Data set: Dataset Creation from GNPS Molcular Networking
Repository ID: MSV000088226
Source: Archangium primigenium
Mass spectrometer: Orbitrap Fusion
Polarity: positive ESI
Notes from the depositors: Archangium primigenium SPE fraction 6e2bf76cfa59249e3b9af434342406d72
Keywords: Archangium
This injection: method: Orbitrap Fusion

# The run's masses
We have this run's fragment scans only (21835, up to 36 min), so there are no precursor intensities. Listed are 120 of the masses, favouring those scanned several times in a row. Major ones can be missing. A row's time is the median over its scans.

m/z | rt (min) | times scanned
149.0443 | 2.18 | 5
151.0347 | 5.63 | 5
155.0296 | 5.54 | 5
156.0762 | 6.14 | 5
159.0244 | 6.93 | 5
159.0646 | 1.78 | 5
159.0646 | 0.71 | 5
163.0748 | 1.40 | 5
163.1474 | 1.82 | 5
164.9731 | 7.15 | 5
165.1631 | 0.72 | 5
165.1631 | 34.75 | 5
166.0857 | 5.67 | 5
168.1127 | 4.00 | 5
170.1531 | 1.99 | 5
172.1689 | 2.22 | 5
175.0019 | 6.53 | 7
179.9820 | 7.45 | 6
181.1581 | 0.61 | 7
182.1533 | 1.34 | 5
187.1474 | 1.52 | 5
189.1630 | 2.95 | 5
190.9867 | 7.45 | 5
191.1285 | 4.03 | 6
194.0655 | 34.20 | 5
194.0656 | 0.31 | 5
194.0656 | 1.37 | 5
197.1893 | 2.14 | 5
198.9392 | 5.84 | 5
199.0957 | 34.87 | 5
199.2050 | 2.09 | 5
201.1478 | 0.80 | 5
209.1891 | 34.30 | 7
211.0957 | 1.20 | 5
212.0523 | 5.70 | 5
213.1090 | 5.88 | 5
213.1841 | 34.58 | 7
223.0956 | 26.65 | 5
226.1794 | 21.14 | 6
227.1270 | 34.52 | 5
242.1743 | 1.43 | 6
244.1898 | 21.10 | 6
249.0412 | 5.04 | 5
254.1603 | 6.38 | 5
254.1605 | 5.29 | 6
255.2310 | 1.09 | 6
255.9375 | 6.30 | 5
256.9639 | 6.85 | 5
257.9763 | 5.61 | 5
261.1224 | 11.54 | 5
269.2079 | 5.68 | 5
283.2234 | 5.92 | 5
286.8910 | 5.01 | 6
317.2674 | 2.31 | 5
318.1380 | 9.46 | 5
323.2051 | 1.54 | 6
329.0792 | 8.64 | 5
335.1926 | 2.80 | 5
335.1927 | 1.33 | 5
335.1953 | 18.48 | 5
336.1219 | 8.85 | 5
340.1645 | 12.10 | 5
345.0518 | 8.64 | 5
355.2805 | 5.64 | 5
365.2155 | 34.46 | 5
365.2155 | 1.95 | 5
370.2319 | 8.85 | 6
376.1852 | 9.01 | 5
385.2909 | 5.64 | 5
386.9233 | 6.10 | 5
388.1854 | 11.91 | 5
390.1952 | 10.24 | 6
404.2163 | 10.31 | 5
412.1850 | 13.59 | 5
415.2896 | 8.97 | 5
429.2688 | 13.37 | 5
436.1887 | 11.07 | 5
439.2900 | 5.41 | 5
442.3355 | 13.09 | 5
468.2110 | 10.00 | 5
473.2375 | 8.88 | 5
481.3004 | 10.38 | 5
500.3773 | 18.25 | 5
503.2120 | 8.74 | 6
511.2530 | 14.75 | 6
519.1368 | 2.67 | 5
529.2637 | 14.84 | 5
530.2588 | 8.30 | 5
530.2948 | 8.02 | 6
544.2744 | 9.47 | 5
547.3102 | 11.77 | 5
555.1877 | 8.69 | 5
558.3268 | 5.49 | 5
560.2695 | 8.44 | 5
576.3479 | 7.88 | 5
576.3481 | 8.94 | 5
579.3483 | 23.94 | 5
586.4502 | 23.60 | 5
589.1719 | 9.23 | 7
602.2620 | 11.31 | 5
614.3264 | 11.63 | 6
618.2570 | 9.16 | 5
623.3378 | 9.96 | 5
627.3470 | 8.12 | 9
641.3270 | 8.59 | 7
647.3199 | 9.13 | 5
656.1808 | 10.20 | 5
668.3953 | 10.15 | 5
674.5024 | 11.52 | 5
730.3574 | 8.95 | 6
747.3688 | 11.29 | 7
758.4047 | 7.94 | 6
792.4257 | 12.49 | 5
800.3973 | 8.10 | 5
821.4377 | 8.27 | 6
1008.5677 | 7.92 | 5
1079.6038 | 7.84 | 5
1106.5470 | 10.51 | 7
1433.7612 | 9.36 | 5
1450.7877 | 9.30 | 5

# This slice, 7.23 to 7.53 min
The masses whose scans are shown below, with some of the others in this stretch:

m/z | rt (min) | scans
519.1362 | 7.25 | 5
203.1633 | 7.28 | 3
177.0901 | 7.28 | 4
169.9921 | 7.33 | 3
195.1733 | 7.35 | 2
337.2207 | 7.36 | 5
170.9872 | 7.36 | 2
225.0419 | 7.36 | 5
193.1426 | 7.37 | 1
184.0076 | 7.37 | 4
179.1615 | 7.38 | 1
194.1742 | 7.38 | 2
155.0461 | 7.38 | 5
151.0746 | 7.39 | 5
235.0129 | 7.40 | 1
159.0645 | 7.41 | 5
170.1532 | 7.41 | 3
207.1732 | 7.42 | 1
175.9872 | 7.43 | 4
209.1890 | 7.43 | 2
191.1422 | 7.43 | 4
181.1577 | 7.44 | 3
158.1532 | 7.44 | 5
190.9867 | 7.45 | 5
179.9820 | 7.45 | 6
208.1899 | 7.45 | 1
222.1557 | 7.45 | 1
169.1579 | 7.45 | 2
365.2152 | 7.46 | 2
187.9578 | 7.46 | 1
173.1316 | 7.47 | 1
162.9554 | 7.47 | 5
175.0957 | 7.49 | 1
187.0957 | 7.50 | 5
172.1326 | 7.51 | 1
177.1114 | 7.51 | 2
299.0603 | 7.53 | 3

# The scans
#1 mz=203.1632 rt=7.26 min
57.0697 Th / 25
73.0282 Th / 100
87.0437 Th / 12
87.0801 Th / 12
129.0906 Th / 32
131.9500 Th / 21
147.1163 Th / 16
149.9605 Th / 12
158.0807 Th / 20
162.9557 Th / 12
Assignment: Assigned ions: 129.0906 C7H13O2+, 73.0282 C3H5O2+, 57.0697 C4H9+. Likely formula C11H22O3 ([M+H]+, ion C11H23O3+). Confidence 0.95.

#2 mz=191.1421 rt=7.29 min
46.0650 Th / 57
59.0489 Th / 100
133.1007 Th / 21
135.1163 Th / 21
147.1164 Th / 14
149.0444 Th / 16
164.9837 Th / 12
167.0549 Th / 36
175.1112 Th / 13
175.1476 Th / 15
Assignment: Fragments: 175.1112 C12H15O+, 147.1164 C11H15+, 135.1163 C10H15+, 133.1007 C10H13+, 59.0489 C3H7O+. Ion formula C13H19O+; adduct and structure open. Confidence 0.91.

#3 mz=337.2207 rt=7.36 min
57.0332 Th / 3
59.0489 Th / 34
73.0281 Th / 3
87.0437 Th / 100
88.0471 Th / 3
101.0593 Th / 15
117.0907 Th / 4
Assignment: Assigned ions: 101.0593 C5H9O2+, 87.0437 C4H7O2+, 59.0489 C3H7O+. Likely formula C16H32O7 ([M+H]+, ion C16H33O7+). Confidence 0.88.

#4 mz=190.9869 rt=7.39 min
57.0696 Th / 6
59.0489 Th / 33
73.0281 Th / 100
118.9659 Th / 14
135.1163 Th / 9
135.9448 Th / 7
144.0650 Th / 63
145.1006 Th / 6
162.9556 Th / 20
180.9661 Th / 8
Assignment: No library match. Formula: undetermined. Losses from the precursor: C2H4 to 162.9556.

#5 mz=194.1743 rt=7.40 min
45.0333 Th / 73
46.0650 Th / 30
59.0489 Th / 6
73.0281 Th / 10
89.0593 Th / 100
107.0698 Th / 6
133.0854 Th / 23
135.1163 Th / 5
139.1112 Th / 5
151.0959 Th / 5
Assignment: Peaks explained: 89.0593 C4H9O2+, 73.0281 C3H5O2+, 59.0489 C3H7O+, 45.0333 C2H5O+. Best ion formula, uncertain: C9H24NO3+. Confidence 0.52.

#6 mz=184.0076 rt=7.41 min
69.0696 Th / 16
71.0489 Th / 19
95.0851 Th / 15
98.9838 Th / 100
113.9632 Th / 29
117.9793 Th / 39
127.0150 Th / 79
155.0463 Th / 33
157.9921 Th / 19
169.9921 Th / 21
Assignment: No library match. Formula: undetermined.

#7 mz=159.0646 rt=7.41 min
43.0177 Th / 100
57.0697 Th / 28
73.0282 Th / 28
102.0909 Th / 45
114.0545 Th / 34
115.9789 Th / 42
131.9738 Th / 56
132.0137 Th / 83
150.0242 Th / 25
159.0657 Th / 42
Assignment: Peaks explained: 57.0697 C4H9+, 43.0177 C2H3O+. Likely formula C7H10O4 ([M+H]+, ion C7H11O4+).

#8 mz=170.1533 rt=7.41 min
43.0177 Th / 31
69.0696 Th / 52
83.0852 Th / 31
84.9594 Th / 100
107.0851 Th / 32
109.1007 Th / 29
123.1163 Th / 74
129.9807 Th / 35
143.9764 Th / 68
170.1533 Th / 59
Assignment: Fragment formulas: 123.1163 C9H15+, 107.0851 C8H11+, 69.0696 C5H9+. Likely formula C10H16O ([M+NH4]+, ion C10H20NO+). Confidence 0.94.

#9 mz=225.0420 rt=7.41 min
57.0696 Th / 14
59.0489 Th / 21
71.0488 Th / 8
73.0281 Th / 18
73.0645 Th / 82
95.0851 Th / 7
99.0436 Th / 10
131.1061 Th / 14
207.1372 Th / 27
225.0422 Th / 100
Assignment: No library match. Formula: undetermined. By mass alone: 99.0436 C5H7O2+, 73.0645 C4H9O+, 73.0281 C3H5O2+, 59.0489 C3H7O+, 57.0696 C4H9+.

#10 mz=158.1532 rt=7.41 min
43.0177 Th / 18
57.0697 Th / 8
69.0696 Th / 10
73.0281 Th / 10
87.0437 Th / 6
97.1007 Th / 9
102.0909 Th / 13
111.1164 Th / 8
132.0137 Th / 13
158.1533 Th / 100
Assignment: Fragments: 111.1164 C8H15+, 102.0909 C5H12NO+, 97.1007 C7H13+, 69.0696 C5H9+, 57.0697 C4H9+, 43.0177 C2H3O+. Likely formula C9H19NO ([M+H]+, ion C9H20NO+). Confidence 0.82.

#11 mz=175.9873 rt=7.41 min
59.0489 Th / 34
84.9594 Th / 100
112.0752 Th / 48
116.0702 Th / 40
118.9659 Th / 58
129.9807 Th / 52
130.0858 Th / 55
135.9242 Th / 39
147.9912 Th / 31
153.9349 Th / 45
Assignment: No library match. Formula: undetermined.

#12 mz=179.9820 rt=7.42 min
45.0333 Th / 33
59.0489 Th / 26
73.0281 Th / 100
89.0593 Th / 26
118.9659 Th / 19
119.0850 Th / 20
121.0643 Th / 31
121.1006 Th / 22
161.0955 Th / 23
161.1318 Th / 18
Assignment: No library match. Formula: undetermined.

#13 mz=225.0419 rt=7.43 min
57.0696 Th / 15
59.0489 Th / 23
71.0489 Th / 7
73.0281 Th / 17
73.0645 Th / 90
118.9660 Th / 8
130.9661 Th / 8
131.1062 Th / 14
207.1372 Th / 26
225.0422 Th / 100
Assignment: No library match. Formula candidates: C7H13O6S+, score 0.40; C10H10ClN2O2+, score 0.10. By mass alone: 73.0645 C4H9O+, 73.0281 C3H5O2+, 71.0489 C4H7O+, 59.0489 C3H7O+, 57.0696 C4H9+.

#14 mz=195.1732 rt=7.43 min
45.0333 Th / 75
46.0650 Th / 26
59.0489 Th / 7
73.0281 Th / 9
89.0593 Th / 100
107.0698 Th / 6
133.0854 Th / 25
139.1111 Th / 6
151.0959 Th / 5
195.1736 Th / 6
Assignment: Fragments: 139.1111 C9H15O+, 59.0489 C3H7O+, 45.0333 C2H5O+. Likely formula C13H22O ([M+H]+, ion C13H23O+). Much of the strong signal is not assigned to this ion.

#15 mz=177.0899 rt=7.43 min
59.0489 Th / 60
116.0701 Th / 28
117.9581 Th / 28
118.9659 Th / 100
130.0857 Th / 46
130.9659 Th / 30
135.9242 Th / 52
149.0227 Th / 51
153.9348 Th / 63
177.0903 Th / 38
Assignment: Likely formula C11H12O2 ([M+H]+, ion C11H13O2+). Much of the strong signal is not assigned to this ion.

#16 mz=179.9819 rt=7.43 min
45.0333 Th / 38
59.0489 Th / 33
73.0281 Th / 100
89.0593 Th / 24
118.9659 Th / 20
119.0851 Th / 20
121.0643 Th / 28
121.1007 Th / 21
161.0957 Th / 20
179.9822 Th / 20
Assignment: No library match. Formula: undetermined.

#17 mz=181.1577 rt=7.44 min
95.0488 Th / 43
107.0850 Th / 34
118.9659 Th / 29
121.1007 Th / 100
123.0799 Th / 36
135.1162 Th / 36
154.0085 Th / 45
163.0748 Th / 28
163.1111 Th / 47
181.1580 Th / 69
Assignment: Best ion formula, uncertain: C12H21O+. This ion alone may not settle the call. Confidence 0.64.

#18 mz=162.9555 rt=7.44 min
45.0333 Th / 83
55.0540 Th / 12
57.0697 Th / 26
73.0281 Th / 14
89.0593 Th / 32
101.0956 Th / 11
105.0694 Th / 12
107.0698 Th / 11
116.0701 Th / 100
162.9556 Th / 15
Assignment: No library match. Formula: undetermined.

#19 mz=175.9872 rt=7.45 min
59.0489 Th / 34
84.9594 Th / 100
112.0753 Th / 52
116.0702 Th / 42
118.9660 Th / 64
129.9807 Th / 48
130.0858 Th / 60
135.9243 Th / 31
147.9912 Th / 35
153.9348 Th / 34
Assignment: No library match. Formula: undetermined.

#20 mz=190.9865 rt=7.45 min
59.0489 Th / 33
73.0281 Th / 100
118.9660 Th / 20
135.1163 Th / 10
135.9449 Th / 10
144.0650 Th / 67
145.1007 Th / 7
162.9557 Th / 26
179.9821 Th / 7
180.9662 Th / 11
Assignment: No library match. Formula: undetermined. Losses from the precursor: C2H4 to 162.9557.

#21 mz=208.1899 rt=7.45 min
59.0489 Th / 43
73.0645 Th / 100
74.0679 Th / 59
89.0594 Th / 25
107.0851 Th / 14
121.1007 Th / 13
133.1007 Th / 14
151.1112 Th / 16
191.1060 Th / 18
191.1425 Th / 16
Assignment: Assigned product ions: 73.0645 C4H9O+, 59.0489 C3H7O+. Best ion formula, uncertain: C10H26NO3+. Much of the strong signal is not assigned to this ion.

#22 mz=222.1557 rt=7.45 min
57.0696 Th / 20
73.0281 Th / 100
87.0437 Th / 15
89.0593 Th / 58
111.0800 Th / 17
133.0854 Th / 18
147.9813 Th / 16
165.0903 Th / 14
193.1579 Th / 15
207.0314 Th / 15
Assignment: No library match. Formula: undetermined. By mass alone: 111.0800 C7H11O+, 57.0696 C4H9+.

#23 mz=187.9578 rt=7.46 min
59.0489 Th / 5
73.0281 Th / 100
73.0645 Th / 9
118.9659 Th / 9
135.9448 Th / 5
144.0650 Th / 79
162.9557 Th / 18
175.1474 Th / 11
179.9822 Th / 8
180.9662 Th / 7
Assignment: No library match. Formula: undetermined.

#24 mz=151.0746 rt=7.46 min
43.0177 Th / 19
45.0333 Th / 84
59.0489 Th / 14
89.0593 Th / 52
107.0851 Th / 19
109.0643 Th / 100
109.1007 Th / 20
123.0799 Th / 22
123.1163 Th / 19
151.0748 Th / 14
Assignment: Assigned product ions: 123.0799 C8H11O+, 109.0643 C7H9O+, 45.0333 C2H5O+. Likely formula C9H10O2 ([M+H]+, ion C9H11O2+). Confidence 0.84.
Chance of each structure for C9H10O2 [M+H]+:
p-Tolyl acetate, CC(=O)Oc1ccc(C)cc1 0.04
Acetoanisole, COc1ccc(C(C)=O)cc1 0.04
o-Tolyl acetate, CC(=O)Oc1ccccc1C 0.04
something else 0.88

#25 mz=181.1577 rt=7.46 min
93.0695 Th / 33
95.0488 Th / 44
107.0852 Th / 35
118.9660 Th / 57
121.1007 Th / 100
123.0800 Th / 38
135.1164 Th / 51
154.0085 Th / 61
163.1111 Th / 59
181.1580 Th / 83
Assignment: Peaks explained: 135.1164 C10H15+, 123.0800 C8H11O+, 121.1007 C9H13+, 95.0488 C6H7O+. Likely formula C12H20O ([M+H]+, ion C12H21O+). Confidence 0.74.

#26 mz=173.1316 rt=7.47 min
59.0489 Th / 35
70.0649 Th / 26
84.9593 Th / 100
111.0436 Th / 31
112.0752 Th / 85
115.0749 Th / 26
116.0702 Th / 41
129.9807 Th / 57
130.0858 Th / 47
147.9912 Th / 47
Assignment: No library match. Formula: undetermined.

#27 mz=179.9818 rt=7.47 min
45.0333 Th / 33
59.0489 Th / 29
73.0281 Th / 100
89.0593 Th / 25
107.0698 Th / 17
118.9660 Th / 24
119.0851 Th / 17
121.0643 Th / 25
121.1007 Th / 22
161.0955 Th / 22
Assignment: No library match. Formula: undetermined.

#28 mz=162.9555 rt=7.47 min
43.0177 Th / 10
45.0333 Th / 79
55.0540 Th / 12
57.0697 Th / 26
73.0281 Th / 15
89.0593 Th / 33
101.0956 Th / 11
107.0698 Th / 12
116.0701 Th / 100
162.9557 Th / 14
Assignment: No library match. Formula: undetermined.

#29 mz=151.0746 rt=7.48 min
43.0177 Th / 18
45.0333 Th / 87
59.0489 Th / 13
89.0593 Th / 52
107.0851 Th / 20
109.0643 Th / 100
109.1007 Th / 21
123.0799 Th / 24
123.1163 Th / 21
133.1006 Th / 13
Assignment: Fragment formulas: 109.0643 C7H9O+, 45.0333 C2H5O+. Likely formula C9H10O2 ([M+H]+, ion C9H11O2+). Confidence 0.84.
Chance of each structure for C9H10O2 [M+H]+:
p-Tolyl acetate, CC(=O)Oc1ccc(C)cc1 0.04
Acetoanisole, COc1ccc(C(C)=O)cc1 0.04
o-Tolyl acetate, CC(=O)Oc1ccccc1C 0.04
something else 0.88

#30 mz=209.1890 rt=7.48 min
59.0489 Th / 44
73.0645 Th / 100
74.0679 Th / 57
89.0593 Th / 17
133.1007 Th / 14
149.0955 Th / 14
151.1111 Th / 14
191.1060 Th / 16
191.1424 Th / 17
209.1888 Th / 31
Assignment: Fragment formulas: 151.1111 C10H15O+, 73.0645 C4H9O+, 59.0489 C3H7O+. Likely formula C14H24O ([M+H]+, ion C14H25O+). Confidence 0.90.

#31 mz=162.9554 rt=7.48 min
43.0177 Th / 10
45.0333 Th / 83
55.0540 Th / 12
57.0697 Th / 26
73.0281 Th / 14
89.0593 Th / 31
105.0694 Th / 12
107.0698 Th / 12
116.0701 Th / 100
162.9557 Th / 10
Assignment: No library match. Formula: undetermined.

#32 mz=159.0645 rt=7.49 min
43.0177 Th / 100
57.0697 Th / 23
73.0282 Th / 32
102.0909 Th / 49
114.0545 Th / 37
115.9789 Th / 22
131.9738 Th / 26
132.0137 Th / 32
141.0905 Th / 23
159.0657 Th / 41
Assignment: Assigned ions: 73.0282 C3H5O2+, 57.0697 C4H9+, 43.0177 C2H3O+. Likely formula C7H10O4 ([M+H]+, ion C7H11O4+).

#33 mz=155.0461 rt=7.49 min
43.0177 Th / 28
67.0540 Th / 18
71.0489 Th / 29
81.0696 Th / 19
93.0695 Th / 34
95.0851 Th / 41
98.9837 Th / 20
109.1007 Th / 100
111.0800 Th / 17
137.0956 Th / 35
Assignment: Best ion formula, uncertain: C4H12O4P+. The call may need more than this one scan. Much of the strong signal is not assigned to this ion.

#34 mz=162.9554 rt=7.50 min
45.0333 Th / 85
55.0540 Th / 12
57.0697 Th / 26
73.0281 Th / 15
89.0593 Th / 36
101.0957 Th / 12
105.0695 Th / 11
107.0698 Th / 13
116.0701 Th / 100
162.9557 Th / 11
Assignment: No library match. Formula: undetermined.

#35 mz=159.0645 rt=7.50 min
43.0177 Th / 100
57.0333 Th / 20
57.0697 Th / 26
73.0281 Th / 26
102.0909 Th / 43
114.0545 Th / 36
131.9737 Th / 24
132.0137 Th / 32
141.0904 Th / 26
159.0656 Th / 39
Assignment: Peaks explained: 73.0281 C3H5O2+, 57.0697 C4H9+, 43.0177 C2H3O+. Likely formula C7H10O4 ([M+H]+, ion C7H11O4+).

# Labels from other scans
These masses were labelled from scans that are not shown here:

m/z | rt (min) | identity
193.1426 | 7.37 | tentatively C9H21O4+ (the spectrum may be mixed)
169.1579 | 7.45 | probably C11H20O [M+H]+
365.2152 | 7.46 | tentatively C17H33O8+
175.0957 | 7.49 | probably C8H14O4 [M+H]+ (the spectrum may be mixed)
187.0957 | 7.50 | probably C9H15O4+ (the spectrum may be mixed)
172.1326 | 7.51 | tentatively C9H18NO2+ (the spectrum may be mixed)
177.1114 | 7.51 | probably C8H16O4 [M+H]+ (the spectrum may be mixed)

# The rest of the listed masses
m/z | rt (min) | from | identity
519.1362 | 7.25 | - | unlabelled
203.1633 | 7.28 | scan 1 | probably C11H22O3 [M+H]+
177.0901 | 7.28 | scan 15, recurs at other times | probably C11H12O2 [M+H]+ (the spectrum may be mixed) (perhaps background, or a peak's tail)
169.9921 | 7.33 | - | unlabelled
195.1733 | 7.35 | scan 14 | probably C13H22O [M+H]+ (the spectrum may be mixed)
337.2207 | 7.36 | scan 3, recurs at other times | probably C16H32O7 [M+H]+ (perhaps background, or a peak's tail)
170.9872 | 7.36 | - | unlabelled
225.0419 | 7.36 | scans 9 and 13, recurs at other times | unlabelled (perhaps background, or a peak's tail)
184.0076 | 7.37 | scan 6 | unlabelled
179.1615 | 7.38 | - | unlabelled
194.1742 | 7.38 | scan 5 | tentatively C9H24NO3+
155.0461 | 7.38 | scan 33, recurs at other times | tentatively C4H12O4P+ (the spectrum may be mixed) (perhaps background, or a peak's tail)
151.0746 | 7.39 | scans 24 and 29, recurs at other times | probably C9H10O2 [M+H]+ (perhaps background, or a peak's tail)
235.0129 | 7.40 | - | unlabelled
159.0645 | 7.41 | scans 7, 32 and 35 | probably C7H10O4 [M+H]+
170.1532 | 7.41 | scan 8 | probably C10H16O [M+NH4]+
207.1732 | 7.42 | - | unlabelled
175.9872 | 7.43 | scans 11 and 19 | unlabelled
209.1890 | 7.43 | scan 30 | probably C14H24O [M+H]+
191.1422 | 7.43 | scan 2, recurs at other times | C13H19O+ (perhaps background, or a peak's tail)
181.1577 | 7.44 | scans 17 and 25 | probably C12H20O [M+H]+
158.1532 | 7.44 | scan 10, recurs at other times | probably C9H19NO [M+H]+ (perhaps background, or a peak's tail)
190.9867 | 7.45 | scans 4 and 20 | unlabelled
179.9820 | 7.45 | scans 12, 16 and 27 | unlabelled
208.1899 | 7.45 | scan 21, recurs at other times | tentatively C10H26NO3+ (the spectrum may be mixed) (perhaps background, or a peak's tail)
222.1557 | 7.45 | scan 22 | unlabelled
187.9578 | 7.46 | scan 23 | unlabelled
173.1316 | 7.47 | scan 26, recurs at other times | unlabelled (perhaps background, or a peak's tail)
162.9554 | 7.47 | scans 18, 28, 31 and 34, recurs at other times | unlabelled (perhaps background, or a peak's tail)
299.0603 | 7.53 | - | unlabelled